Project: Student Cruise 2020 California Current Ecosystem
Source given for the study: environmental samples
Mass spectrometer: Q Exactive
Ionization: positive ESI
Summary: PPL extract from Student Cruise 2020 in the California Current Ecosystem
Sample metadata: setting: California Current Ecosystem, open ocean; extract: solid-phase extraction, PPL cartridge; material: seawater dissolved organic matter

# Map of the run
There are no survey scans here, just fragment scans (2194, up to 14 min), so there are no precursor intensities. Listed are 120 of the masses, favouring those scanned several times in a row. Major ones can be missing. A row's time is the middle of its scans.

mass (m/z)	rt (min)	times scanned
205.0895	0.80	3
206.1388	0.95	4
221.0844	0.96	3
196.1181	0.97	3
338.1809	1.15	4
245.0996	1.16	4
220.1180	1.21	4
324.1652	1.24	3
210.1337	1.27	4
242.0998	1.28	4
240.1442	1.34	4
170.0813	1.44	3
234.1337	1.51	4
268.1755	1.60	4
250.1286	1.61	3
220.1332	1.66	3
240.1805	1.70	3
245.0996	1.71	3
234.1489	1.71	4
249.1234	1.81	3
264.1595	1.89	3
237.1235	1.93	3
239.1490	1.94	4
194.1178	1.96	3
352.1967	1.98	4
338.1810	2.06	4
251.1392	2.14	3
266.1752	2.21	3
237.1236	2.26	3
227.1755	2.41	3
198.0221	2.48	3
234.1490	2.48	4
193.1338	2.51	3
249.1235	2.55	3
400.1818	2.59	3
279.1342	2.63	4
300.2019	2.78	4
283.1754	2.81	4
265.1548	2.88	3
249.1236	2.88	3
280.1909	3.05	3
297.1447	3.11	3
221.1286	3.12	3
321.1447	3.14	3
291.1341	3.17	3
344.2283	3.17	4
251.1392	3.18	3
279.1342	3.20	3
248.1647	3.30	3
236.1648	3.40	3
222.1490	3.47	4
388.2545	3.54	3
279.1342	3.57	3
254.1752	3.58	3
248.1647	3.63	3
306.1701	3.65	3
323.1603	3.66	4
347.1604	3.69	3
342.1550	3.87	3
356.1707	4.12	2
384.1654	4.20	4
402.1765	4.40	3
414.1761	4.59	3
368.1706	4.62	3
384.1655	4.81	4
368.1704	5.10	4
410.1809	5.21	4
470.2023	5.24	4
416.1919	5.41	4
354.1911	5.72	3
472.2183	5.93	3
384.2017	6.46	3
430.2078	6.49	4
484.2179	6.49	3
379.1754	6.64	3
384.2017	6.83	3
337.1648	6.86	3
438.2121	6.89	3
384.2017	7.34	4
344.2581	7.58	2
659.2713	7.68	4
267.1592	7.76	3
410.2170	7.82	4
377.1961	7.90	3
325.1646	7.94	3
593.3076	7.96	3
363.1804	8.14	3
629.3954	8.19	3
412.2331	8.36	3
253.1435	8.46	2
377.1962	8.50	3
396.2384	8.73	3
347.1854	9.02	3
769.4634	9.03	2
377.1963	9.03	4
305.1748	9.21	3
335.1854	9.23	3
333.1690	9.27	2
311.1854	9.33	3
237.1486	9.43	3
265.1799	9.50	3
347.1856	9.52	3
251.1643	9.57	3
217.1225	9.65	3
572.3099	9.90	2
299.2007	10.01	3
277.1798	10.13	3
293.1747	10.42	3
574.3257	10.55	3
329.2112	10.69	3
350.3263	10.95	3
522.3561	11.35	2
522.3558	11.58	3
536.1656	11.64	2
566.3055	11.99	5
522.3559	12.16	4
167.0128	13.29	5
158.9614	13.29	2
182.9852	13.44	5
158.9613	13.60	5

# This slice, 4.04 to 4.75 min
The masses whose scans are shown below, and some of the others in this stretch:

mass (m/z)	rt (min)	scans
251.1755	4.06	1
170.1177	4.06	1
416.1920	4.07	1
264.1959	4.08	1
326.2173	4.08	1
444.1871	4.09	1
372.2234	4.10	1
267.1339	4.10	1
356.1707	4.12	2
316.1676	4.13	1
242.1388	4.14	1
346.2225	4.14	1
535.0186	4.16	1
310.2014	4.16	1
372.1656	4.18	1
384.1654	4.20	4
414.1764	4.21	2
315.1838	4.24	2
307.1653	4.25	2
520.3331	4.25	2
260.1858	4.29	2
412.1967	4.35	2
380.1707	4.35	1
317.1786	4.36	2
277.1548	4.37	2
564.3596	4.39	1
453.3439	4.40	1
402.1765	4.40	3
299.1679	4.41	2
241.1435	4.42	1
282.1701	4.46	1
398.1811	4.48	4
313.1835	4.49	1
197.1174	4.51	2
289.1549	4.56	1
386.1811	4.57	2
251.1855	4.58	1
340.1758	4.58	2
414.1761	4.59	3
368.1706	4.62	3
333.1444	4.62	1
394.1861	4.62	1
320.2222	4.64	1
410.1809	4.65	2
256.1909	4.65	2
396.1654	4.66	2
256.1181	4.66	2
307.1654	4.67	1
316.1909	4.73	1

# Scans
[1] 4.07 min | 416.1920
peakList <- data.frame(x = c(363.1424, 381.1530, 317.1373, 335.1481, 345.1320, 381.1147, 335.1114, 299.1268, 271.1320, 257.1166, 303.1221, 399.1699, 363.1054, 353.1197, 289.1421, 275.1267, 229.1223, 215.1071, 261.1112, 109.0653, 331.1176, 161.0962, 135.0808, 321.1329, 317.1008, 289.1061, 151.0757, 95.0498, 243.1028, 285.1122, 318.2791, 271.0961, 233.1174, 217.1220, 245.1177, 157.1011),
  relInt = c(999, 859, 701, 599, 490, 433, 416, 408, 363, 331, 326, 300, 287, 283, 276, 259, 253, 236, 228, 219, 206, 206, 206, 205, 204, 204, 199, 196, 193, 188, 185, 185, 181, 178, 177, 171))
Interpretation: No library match. No formula scored well. Fragments with one fitting formula: 161.0962 C11H13O+, 135.0808 C9H11O+, 109.0653 C7H9O+, 95.0498 C6H7O+.

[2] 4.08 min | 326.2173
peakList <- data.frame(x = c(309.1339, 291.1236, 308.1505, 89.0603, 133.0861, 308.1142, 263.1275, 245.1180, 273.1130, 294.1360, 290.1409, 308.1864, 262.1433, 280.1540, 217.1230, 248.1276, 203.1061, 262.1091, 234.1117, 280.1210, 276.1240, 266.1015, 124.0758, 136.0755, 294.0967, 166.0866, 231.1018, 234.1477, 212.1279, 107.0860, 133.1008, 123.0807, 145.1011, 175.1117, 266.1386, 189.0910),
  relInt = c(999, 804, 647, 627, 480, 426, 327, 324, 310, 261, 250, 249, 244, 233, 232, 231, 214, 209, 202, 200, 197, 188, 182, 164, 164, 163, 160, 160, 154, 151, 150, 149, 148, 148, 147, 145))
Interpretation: C14H32NO7+; most likely C14H28O7 as [M+NH4]+. No structure assigned.

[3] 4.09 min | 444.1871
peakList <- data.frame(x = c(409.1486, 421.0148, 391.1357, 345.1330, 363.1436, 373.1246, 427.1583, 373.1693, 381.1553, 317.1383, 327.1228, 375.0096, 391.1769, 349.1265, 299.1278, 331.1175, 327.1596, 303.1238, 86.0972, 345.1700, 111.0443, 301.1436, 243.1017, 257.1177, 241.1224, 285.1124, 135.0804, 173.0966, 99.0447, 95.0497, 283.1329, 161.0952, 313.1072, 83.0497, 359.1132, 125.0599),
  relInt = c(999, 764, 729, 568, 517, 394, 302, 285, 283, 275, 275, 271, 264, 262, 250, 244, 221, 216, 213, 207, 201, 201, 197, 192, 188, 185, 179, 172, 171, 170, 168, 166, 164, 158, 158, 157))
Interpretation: The ion is C20H30NO10+. This scan alone may not settle the call.

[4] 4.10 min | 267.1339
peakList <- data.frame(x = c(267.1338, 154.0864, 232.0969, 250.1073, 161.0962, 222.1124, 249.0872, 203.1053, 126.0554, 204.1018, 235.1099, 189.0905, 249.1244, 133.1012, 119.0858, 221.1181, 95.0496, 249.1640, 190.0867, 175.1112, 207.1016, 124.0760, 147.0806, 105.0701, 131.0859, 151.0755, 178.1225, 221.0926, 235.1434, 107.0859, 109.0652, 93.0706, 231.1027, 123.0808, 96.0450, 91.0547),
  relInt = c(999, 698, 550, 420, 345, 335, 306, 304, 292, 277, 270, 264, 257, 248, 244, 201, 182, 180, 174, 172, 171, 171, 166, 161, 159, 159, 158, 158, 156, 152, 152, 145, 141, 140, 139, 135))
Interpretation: Best ion formula, uncertain: C13H19N2O4+.
Candidates for C13H18N2O4 [M+H]+, with the chance of each:
- CC12CCC(CCCC(N)=O)(O1)C1C(=O)NC(=O)C12 0.15
- not listed 0.85
Peak formulas, by exact mass:
- 91.0547 = C7H7+
- 93.0706 = C7H9+
- 95.0496 = C6H7O+
- 96.0450 = C5H6NO+
- 105.0701 = C8H9+
- 107.0859 = C8H11+
- 109.0652 = C7H9O+
- 119.0858 = C9H11+
- 123.0808 = C8H11O+
- 124.0760 = C7H10NO+
- 126.0554 = C6H8NO2+
- 131.0859 = C10H11+
- 147.0806 = C10H11O+
- 151.0755 = C9H11O2+
- 154.0864 = C8H12NO2+
- 161.0962 = C11H13O+
- 178.1225 = C11H16NO+
- 190.0867 = C11H12NO2+
- 204.1018 = C12H14NO2+
- 207.1016 = C12H15O3+
- 221.0926 = C11H13N2O3+
- 222.1124 = C12H16NO3+
- 232.0969 = C13H14NO3+
- 249.1244 = C13H17N2O3+
- 250.1073 = C13H16NO4+
- 267.1338 = precursor

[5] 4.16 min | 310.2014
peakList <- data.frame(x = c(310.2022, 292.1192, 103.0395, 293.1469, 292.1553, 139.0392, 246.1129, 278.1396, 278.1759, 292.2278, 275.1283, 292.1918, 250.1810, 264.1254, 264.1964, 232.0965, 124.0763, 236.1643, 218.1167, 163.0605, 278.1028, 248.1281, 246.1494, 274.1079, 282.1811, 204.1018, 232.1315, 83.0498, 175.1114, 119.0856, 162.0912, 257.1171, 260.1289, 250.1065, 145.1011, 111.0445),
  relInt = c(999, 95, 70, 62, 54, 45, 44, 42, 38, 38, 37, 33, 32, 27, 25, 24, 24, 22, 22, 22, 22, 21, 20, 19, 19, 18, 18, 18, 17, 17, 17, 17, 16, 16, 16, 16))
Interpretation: Best ion formula, uncertain: C17H28NO4+.

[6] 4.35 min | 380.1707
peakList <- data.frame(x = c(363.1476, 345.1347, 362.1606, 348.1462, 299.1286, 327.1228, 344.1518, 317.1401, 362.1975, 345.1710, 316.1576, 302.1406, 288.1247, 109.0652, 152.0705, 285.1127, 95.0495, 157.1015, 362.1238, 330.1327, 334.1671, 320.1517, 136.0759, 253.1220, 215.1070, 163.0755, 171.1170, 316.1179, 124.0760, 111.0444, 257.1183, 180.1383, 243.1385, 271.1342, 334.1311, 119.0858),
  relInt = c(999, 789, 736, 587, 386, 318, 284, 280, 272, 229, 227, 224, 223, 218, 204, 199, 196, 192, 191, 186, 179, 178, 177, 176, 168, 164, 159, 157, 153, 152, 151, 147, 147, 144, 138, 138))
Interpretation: The ion is C19H26NO7+.
Peak formulas, by exact mass:
- 95.0495 = C6H7O+
- 109.0652 = C7H9O+
- 111.0444 = C6H7O2+
- 119.0858 = C9H11+
- 152.0705 = C8H10NO2+
- 157.1015 = C12H13+
- 163.0755 = C10H11O2+
- 171.1170 = C13H15+
- 180.1383 = C11H18NO+
- 215.1070 = C14H15O2+
- 243.1385 = C16H19O2+
- 257.1183 = C16H17O3+
- 271.1342 = C17H19O3+
- 285.1127 = C17H17O4+
- 288.1247 = C16H18NO4+
- 299.1286 = C18H19O4+
- 302.1406 = C17H20NO4+
- 317.1401 = C18H21O5+
- 327.1228 = C19H19O5+
- 334.1671 = C18H24NO5+
- 345.1347 = C19H21O6+
- 348.1462 = C18H22NO6+
- 362.1606 = C19H24NO6+

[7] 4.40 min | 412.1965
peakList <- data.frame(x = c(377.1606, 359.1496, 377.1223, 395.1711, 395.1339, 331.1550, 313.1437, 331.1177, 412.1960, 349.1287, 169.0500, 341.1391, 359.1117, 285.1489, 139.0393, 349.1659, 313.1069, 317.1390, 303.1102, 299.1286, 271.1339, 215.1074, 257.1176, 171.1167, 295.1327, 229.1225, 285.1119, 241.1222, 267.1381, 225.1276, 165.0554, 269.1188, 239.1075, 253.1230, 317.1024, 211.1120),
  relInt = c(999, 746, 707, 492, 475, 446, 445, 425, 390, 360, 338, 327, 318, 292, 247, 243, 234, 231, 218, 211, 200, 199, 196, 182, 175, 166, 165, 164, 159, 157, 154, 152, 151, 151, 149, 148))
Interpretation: C20H30NO8+; most likely C20H26O8 as [M+NH4]+. No structure assigned.
Peak formulas, by exact mass:
- 139.0393 = C7H7O3+
- 165.0554 = C9H9O3+
- 169.0500 = C8H9O4+
- 171.1167 = C13H15+
- 211.1120 = C15H15O+
- 215.1074 = C14H15O2+
- 225.1276 = C16H17O+
- 229.1225 = C15H17O2+
- 253.1230 = C17H17O2+
- 267.1381 = C18H19O2+
- 269.1188 = C17H17O3+
- 271.1339 = C17H19O3+
- 285.1489 = C18H21O3+
- 299.1286 = C18H19O4+
- 313.1437 = C19H21O4+
- 317.1024 = C17H17O6+
- 317.1390 = C18H21O5+
- 331.1177 = C18H19O6+
- 331.1550 = C19H23O5+
- 341.1391 = C20H21O5+
- 349.1287 = C18H21O7+
- 349.1659 = C19H25O6+
- 359.1496 = C20H23O6+
- 377.1606 = C20H25O7+
- 395.1711 = C20H27O8+
- 412.1960 = precursor

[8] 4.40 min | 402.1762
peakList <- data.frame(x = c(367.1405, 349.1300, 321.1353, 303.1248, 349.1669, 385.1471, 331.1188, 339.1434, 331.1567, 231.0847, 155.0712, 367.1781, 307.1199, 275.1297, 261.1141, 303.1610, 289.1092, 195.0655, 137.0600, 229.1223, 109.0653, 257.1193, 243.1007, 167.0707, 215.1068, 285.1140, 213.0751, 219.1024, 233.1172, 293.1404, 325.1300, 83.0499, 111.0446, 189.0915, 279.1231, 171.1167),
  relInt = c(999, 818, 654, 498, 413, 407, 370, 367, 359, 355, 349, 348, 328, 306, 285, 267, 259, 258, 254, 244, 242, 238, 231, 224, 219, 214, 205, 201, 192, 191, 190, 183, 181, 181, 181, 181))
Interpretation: C18H28NO9+; most likely C18H24O9 as [M+NH4]+. No structure assigned.
Peak formulas, by exact mass:
- 83.0499 = C5H7O+
- 109.0653 = C7H9O+
- 111.0446 = C6H7O2+
- 137.0600 = C8H9O2+
- 155.0712 = C8H11O3+
- 167.0707 = C9H11O3+
- 171.1167 = C13H15+
- 189.0915 = C12H13O2+
- 195.0655 = C10H11O4+
- 215.1068 = C14H15O2+
- 219.1024 = C13H15O3+
- 229.1223 = C15H17O2+
- 233.1172 = C14H17O3+
- 275.1297 = C16H19O4+
- 279.1231 = C15H19O5+
- 285.1140 = C17H17O4+
- 321.1353 = C17H21O6+
- 325.1300 = C16H21O7+
- 331.1188 = C18H19O6+
- 349.1300 = C18H21O7+
- 367.1405 = C18H23O8+

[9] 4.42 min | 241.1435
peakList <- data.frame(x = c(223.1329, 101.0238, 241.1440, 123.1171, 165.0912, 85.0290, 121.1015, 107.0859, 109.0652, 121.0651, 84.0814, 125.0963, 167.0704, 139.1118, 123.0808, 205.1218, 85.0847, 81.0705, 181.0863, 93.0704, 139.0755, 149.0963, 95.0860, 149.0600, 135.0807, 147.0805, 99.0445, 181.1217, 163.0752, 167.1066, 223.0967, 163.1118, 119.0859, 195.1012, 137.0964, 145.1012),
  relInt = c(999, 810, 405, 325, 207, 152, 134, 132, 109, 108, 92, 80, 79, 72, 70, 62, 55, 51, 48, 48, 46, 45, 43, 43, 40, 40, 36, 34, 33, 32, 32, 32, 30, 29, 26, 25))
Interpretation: C13H21O4+; most likely C13H20O4 as [M+H]+. No structure assigned.
Peak formulas, by exact mass:
- 81.0705 = C6H9+
- 85.0290 = C4H5O2+
- 93.0704 = C7H9+
- 95.0860 = C7H11+
- 101.0238 = C4H5O3+
- 107.0859 = C8H11+
- 109.0652 = C7H9O+
- 121.0651 = C8H9O+
- 121.1015 = C9H13+
- 123.0808 = C8H11O+
- 123.1171 = C9H15+
- 125.0963 = C8H13O+
- 135.0807 = C9H11O+
- 139.0755 = C8H11O2+
- 139.1118 = C9H15O+
- 149.0963 = C10H13O+
- 165.0912 = C10H13O2+
- 167.0704 = C9H11O3+
- 181.0863 = C10H13O3+
- 223.1329 = C13H19O3+
- 241.1440 = precursor

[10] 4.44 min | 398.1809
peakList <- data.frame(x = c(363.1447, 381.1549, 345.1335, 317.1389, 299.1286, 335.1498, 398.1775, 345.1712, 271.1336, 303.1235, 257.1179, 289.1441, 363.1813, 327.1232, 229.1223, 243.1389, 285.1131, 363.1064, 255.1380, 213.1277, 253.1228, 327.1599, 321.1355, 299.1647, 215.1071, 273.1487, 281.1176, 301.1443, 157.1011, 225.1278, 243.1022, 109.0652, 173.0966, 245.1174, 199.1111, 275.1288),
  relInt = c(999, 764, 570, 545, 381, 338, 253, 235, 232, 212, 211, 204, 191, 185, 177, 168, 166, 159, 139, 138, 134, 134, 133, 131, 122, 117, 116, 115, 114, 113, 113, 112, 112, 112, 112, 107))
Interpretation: C19H28NO8+; most likely C19H24O8 as [M+NH4]+. No structure assigned.
Peak formulas, by exact mass:
- 109.0652 = C7H9O+
- 157.1011 = C12H13+
- 173.0966 = C12H13O+
- 213.1277 = C15H17O+
- 215.1071 = C14H15O2+
- 225.1278 = C16H17O+
- 229.1223 = C15H17O2+
- 243.1389 = C16H19O2+
- 245.1174 = C15H17O3+
- 253.1228 = C17H17O2+
- 255.1380 = C17H19O2+
- 257.1179 = C16H17O3+
- 271.1336 = C17H19O3+
- 273.1487 = C17H21O3+
- 275.1288 = C16H19O4+
- 281.1176 = C18H17O3+
- 285.1131 = C17H17O4+
- 289.1441 = C17H21O4+
- 299.1286 = C18H19O4+
- 301.1443 = C18H21O4+
- 303.1235 = C17H19O5+
- 317.1389 = C18H21O5+
- 327.1232 = C19H19O5+
- 335.1498 = C18H23O6+
- 345.1335 = C19H21O6+
- 363.1447 = C19H23O7+
- 381.1549 = C19H25O8+
- 398.1775 = precursor

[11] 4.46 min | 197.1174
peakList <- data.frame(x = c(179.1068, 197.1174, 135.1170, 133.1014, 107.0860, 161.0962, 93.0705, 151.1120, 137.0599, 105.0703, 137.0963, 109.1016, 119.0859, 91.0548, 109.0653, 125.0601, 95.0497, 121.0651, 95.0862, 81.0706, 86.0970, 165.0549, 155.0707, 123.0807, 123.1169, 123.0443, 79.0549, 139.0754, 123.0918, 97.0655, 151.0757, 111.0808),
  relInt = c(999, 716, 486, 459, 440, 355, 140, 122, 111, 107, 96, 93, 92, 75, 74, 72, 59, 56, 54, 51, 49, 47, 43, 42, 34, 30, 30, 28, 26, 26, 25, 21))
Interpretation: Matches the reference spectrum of Loliolide. Formula C11H16O3, ion [M+H]+, structure CC1(C)CC(O)CC2(C)OC(=O)C=C12. Compound class: Organoheterocyclic compounds / Benzofurans.
Peak formulas, by exact mass:
- 79.0549 = C6H7+
- 81.0706 = C6H9+
- 91.0548 = C7H7+
- 93.0705 = C7H9+
- 95.0497 = C6H7O+
- 95.0862 = C7H11+
- 105.0703 = C8H9+
- 107.0860 = C8H11+
- 109.0653 = C7H9O+
- 109.1016 = C8H13+
- 119.0859 = C9H11+
- 121.0651 = C8H9O+
- 123.0443 = C7H7O2+
- 123.0807 = C8H11O+
- 123.1169 = C9H15+
- 135.1170 = C10H15+
- 137.0599 = C8H9O2+
- 137.0963 = C9H13O+
- 151.0757 = C9H11O2+
- 151.1120 = C10H15O+
- 161.0962 = C11H13O+
- 179.1068 = C11H15O2+
- 197.1174 = precursor

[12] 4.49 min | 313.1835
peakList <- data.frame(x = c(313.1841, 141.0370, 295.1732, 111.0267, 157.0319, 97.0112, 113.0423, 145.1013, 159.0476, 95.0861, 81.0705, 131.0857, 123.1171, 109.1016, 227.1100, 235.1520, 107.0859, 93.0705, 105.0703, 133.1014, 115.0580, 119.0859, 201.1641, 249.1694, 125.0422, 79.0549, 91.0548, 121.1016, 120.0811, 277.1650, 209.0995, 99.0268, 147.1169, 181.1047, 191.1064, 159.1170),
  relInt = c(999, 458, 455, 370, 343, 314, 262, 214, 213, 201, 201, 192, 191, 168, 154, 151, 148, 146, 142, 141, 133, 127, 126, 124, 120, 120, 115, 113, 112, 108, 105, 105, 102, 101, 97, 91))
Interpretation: Precursor ion composition C17H29O3S+; no structure assigned.
Peak formulas, by exact mass:
- 79.0549 = C6H7+
- 81.0705 = C6H9+
- 91.0548 = C7H7+
- 93.0705 = C7H9+
- 95.0861 = C7H11+
- 97.0112 = C5H5S+
- 99.0268 = C5H7S+
- 105.0703 = C8H9+
- 107.0859 = C8H11+
- 109.1016 = C8H13+
- 111.0267 = C6H7S+
- 113.0423 = C6H9S+
- 115.0580 = C6H11S+
- 119.0859 = C9H11+
- 121.1016 = C9H13+
- 123.1171 = C9H15+
- 125.0422 = C7H9S+
- 131.0857 = C10H11+
- 141.0370 = C7H9OS+
- 147.1169 = C11H15+
- 157.0319 = C7H9O2S+
- 159.0476 = C7H11O2S+
- 159.1170 = C12H15+
- 181.1047 = C11H17S+
- 191.1064 = C12H15O2+
- 201.1641 = C15H21+
- 209.0995 = C12H17OS+
- 227.1100 = C12H19O2S+
- 235.1520 = C15H23S+
- 295.1732 = C17H27O2S+
- 313.1841 = precursor

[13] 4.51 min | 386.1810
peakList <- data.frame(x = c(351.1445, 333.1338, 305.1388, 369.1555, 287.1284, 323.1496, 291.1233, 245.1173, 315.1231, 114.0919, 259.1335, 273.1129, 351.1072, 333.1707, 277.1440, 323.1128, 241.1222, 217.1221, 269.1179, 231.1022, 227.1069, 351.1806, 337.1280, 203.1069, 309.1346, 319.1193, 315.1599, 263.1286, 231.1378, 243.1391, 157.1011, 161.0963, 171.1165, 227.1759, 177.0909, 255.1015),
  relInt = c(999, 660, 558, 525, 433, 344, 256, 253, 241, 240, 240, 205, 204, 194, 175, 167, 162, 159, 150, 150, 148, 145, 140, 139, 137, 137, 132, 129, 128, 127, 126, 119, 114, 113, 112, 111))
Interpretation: The ion is C18H28NO8+.
Peak formulas, by exact mass:
- 157.1011 = C12H13+
- 161.0963 = C11H13O+
- 171.1165 = C13H15+
- 177.0909 = C11H13O2+
- 203.1069 = C13H15O2+
- 217.1221 = C14H17O2+
- 227.1069 = C15H15O2+
- 231.1378 = C15H19O2+
- 241.1222 = C16H17O2+
- 243.1391 = C16H19O2+
- 245.1173 = C15H17O3+
- 255.1015 = C16H15O3+
- 259.1335 = C16H19O3+
- 263.1286 = C15H19O4+
- 269.1179 = C17H17O3+
- 273.1129 = C16H17O4+
- 277.1440 = C16H21O4+
- 287.1284 = C17H19O4+
- 291.1233 = C16H19O5+
- 305.1388 = C17H21O5+
- 309.1346 = C16H21O6+
- 315.1231 = C18H19O5+
- 319.1193 = C17H19O6+
- 323.1128 = C16H19O7+
- 323.1496 = C17H23O6+
- 333.1338 = C18H21O6+
- 351.1445 = C18H23O7+
- 369.1555 = C18H25O8+

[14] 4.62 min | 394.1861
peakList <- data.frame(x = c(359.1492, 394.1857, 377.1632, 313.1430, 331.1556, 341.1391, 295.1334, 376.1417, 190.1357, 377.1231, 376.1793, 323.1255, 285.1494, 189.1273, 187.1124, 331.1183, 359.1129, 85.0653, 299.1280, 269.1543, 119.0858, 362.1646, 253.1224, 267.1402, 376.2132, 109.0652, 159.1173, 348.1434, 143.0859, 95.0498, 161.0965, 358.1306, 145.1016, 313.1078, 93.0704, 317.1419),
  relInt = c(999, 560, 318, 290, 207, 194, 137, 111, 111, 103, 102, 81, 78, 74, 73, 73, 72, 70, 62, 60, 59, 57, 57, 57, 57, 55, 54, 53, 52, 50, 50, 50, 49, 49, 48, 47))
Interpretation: C20H28NO7+; most likely C20H24O7 as [M+NH4]+. No structure assigned.
Peak formulas, by exact mass:
- 85.0653 = C5H9O+
- 93.0704 = C7H9+
- 95.0498 = C6H7O+
- 109.0652 = C7H9O+
- 119.0858 = C9H11+
- 143.0859 = C11H11+
- 159.1173 = C12H15+
- 161.0965 = C11H13O+
- 187.1124 = C13H15O+
- 189.1273 = C13H17O+
- 190.1357 = C13H18O+•
- 253.1224 = C17H17O2+
- 269.1543 = C18H21O2+
- 285.1494 = C18H21O3+
- 295.1334 = C19H19O3+
- 299.1280 = C18H19O4+
- 313.1078 = C18H17O5+
- 331.1183 = C18H19O6+
- 331.1556 = C19H23O5+
- 341.1391 = C20H21O5+
- 359.1492 = C20H23O6+
- 394.1857 = precursor

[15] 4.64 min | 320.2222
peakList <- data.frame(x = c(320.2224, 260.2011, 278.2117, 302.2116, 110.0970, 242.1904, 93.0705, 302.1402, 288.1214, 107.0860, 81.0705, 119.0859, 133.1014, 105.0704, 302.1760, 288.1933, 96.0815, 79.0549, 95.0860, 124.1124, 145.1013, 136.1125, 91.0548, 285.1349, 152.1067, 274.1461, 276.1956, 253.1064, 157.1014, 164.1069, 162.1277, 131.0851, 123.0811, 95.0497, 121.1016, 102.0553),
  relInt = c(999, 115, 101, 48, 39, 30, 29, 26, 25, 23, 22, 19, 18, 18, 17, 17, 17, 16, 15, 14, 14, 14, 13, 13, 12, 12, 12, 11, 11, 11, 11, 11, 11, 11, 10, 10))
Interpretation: The ion is C19H30NO3+.
Peak formulas, by exact mass:
- 79.0549 = C6H7+
- 81.0705 = C6H9+
- 91.0548 = C7H7+
- 93.0705 = C7H9+
- 95.0497 = C6H7O+
- 95.0860 = C7H11+
- 96.0815 = C6H10N+
- 102.0553 = C4H8NO2+
- 105.0704 = C8H9+
- 107.0860 = C8H11+
- 110.0970 = C7H12N+
- 119.0859 = C9H11+
- 121.1016 = C9H13+
- 123.0811 = C8H11O+
- 124.1124 = C8H14N+
- 131.0851 = C10H11+
- 136.1125 = C9H14N+
- 152.1067 = C9H14NO+
- 157.1014 = C12H13+
- 162.1277 = C11H16N+
- 164.1069 = C10H14NO+
- 242.1904 = C17H24N+
- 260.2011 = C17H26NO+
- 278.2117 = C17H28NO2+
- 302.2116 = C19H28NO2+
- 320.2224 = precursor

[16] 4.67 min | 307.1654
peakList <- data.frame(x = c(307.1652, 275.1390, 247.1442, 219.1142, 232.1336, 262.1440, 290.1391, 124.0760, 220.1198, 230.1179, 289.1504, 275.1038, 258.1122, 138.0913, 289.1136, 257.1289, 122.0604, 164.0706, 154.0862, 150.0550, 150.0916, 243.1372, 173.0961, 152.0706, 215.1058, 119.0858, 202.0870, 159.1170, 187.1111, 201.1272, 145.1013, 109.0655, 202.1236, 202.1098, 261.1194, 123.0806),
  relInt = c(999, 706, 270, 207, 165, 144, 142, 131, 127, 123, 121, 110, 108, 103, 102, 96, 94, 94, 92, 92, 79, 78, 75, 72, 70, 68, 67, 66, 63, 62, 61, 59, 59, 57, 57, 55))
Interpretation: The ion is C16H23N2O4+.
Peak formulas, by exact mass:
- 109.0655 = C7H9O+
- 119.0858 = C9H11+
- 122.0604 = C7H8NO+
- 123.0806 = C8H11O+
- 124.0760 = C7H10NO+
- 138.0913 = C8H12NO+
- 150.0550 = C8H8NO2+
- 150.0916 = C9H12NO+
- 152.0706 = C8H10NO2+
- 154.0862 = C8H12NO2+
- 159.1170 = C12H15+
- 164.0706 = C9H10NO2+
- 173.0961 = C12H13O+
- 201.1272 = C14H17O+
- 202.0870 = C12H12NO2+
- 202.1236 = C13H16NO+
- 219.1142 = C12H15N2O2+
- 230.1179 = C14H16NO2+
- 232.1336 = C14H18NO2+
- 247.1442 = C14H19N2O2+
- 257.1289 = C15H17N2O2+
- 262.1440 = C15H20NO3+
- 275.1390 = C15H19N2O3+
- 290.1391 = C16H20NO4+
- 307.1652 = precursor

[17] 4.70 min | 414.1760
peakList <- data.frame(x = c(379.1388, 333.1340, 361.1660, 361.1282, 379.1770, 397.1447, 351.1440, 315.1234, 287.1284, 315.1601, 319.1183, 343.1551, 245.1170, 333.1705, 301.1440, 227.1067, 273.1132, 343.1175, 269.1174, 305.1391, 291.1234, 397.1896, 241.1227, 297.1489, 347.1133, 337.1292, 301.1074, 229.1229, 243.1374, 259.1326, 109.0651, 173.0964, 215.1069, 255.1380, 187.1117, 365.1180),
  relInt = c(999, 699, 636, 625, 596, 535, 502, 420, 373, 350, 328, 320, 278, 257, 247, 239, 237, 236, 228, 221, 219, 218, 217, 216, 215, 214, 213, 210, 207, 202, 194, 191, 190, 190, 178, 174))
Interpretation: C19H28NO9+; most likely C19H24O9 as [M+NH4]+. No structure assigned.
Peak formulas, by exact mass:
- 109.0651 = C7H9O+
- 173.0964 = C12H13O+
- 187.1117 = C13H15O+
- 215.1069 = C14H15O2+
- 227.1067 = C15H15O2+
- 229.1229 = C15H17O2+
- 241.1227 = C16H17O2+
- 255.1380 = C17H19O2+
- 269.1174 = C17H17O3+
- 273.1132 = C16H17O4+
- 287.1284 = C17H19O4+
- 291.1234 = C16H19O5+
- 301.1074 = C17H17O5+
- 301.1440 = C18H21O4+
- 305.1391 = C17H21O5+
- 315.1234 = C18H19O5+
- 319.1183 = C17H19O6+
- 333.1340 = C18H21O6+
- 337.1292 = C17H21O7+
- 347.1133 = C18H19O7+
- 351.1440 = C18H23O7+
- 379.1388 = C19H23O8+

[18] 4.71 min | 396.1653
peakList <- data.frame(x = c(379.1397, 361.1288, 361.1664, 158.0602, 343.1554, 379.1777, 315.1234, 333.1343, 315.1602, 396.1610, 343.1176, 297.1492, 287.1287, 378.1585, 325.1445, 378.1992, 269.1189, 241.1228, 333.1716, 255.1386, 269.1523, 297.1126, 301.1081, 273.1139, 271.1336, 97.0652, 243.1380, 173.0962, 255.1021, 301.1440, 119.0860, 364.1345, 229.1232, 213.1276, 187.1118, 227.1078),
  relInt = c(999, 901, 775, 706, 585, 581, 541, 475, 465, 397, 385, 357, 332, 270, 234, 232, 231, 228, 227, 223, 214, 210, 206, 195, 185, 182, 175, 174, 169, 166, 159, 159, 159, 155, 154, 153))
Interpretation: The ion is C19H26NO8+.
Peak formulas, by exact mass:
- 97.0652 = C6H9O+
- 119.0860 = C9H11+
- 158.0602 = C10H8NO+
- 173.0962 = C12H13O+
- 187.1118 = C13H15O+
- 213.1276 = C15H17O+
- 227.1078 = C15H15O2+
- 229.1232 = C15H17O2+
- 241.1228 = C16H17O2+
- 243.1380 = C16H19O2+
- 255.1021 = C16H15O3+
- 255.1386 = C17H19O2+
- 269.1189 = C17H17O3+
- 271.1336 = C17H19O3+
- 273.1139 = C16H17O4+
- 287.1287 = C17H19O4+
- 297.1126 = C18H17O4+
- 301.1081 = C17H17O5+
- 301.1440 = C18H21O4+
- 315.1234 = C18H19O5+
- 333.1343 = C18H21O6+
- 361.1288 = C19H21O7+
- 379.1397 = C19H23O8+

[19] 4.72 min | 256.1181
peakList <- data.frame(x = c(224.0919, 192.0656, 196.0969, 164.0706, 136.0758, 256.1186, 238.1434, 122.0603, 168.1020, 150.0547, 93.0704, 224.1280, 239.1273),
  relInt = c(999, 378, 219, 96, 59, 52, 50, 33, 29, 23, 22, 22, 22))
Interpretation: C12H18NO5+; most likely C12H17NO5 as [M+H]+. No structure assigned.
Candidates for C12H17NO5 [M+H]+, with the chance of each:
- COC(=O)CCC1(C)C=C(CC(=O)OC)NC1=O 0.08
- COC(=O)C=C1CNC(=O)C1(C)CCC(=O)OC 0.06
- COC(=O)CCC1C(=O)NC2(C)OC(=O)CC12C 0.04
- not listed 0.82
Peak formulas, by exact mass:
- 136.0758 = C8H10NO+
- 164.0706 = C9H10NO2+
- 192.0656 = C10H10NO3+
- 196.0969 = C10H14NO3+
- 224.0919 = C11H14NO4+
- 256.1186 = precursor

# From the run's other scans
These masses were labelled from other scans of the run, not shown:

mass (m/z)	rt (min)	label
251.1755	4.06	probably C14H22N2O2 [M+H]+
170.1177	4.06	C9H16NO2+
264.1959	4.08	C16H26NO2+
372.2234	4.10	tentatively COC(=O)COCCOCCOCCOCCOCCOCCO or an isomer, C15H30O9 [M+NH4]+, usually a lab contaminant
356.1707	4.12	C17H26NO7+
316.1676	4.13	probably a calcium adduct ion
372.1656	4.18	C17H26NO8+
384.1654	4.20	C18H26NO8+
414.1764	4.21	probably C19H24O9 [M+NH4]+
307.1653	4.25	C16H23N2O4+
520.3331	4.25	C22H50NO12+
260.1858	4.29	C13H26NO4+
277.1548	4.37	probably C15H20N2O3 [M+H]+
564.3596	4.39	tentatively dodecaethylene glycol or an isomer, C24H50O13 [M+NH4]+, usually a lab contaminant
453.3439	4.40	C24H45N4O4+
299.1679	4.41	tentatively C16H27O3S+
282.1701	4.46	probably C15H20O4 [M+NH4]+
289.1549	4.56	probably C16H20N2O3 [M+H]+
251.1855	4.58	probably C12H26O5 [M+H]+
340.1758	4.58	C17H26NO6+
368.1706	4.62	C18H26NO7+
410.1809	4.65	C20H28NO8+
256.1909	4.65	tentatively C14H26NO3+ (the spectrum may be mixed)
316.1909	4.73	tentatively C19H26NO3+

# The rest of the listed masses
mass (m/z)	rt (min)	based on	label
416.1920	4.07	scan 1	unknown
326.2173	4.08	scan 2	probably C14H28O7 [M+NH4]+
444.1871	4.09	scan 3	probably C20H30NO10+
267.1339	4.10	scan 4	tentatively C13H19N2O4+
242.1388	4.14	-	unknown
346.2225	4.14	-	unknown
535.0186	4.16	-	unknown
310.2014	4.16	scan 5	tentatively C17H28NO4+
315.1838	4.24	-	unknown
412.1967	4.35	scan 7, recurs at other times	probably C20H26O8 [M+NH4]+ (perhaps background, or a peak's tail)
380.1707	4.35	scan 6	C19H26NO7+
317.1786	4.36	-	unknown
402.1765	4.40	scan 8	probably C18H24O9 [M+NH4]+
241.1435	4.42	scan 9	probably C13H20O4 [M+H]+
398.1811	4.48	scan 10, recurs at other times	probably C19H24O8 [M+NH4]+ (perhaps background, or a peak's tail)
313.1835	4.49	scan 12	C17H29O3S+
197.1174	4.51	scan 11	putatively Loliolide, C11H16O3 [M+H]+
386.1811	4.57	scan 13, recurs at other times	C18H28NO8+ (perhaps background, or a peak's tail)
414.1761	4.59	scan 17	probably C19H24O9 [M+NH4]+
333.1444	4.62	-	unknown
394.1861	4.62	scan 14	probably C20H24O7 [M+NH4]+
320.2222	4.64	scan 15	C19H30NO3+
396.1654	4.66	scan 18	C19H26NO8+
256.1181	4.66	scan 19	probably C12H17NO5 [M+H]+
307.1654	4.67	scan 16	C16H23N2O4+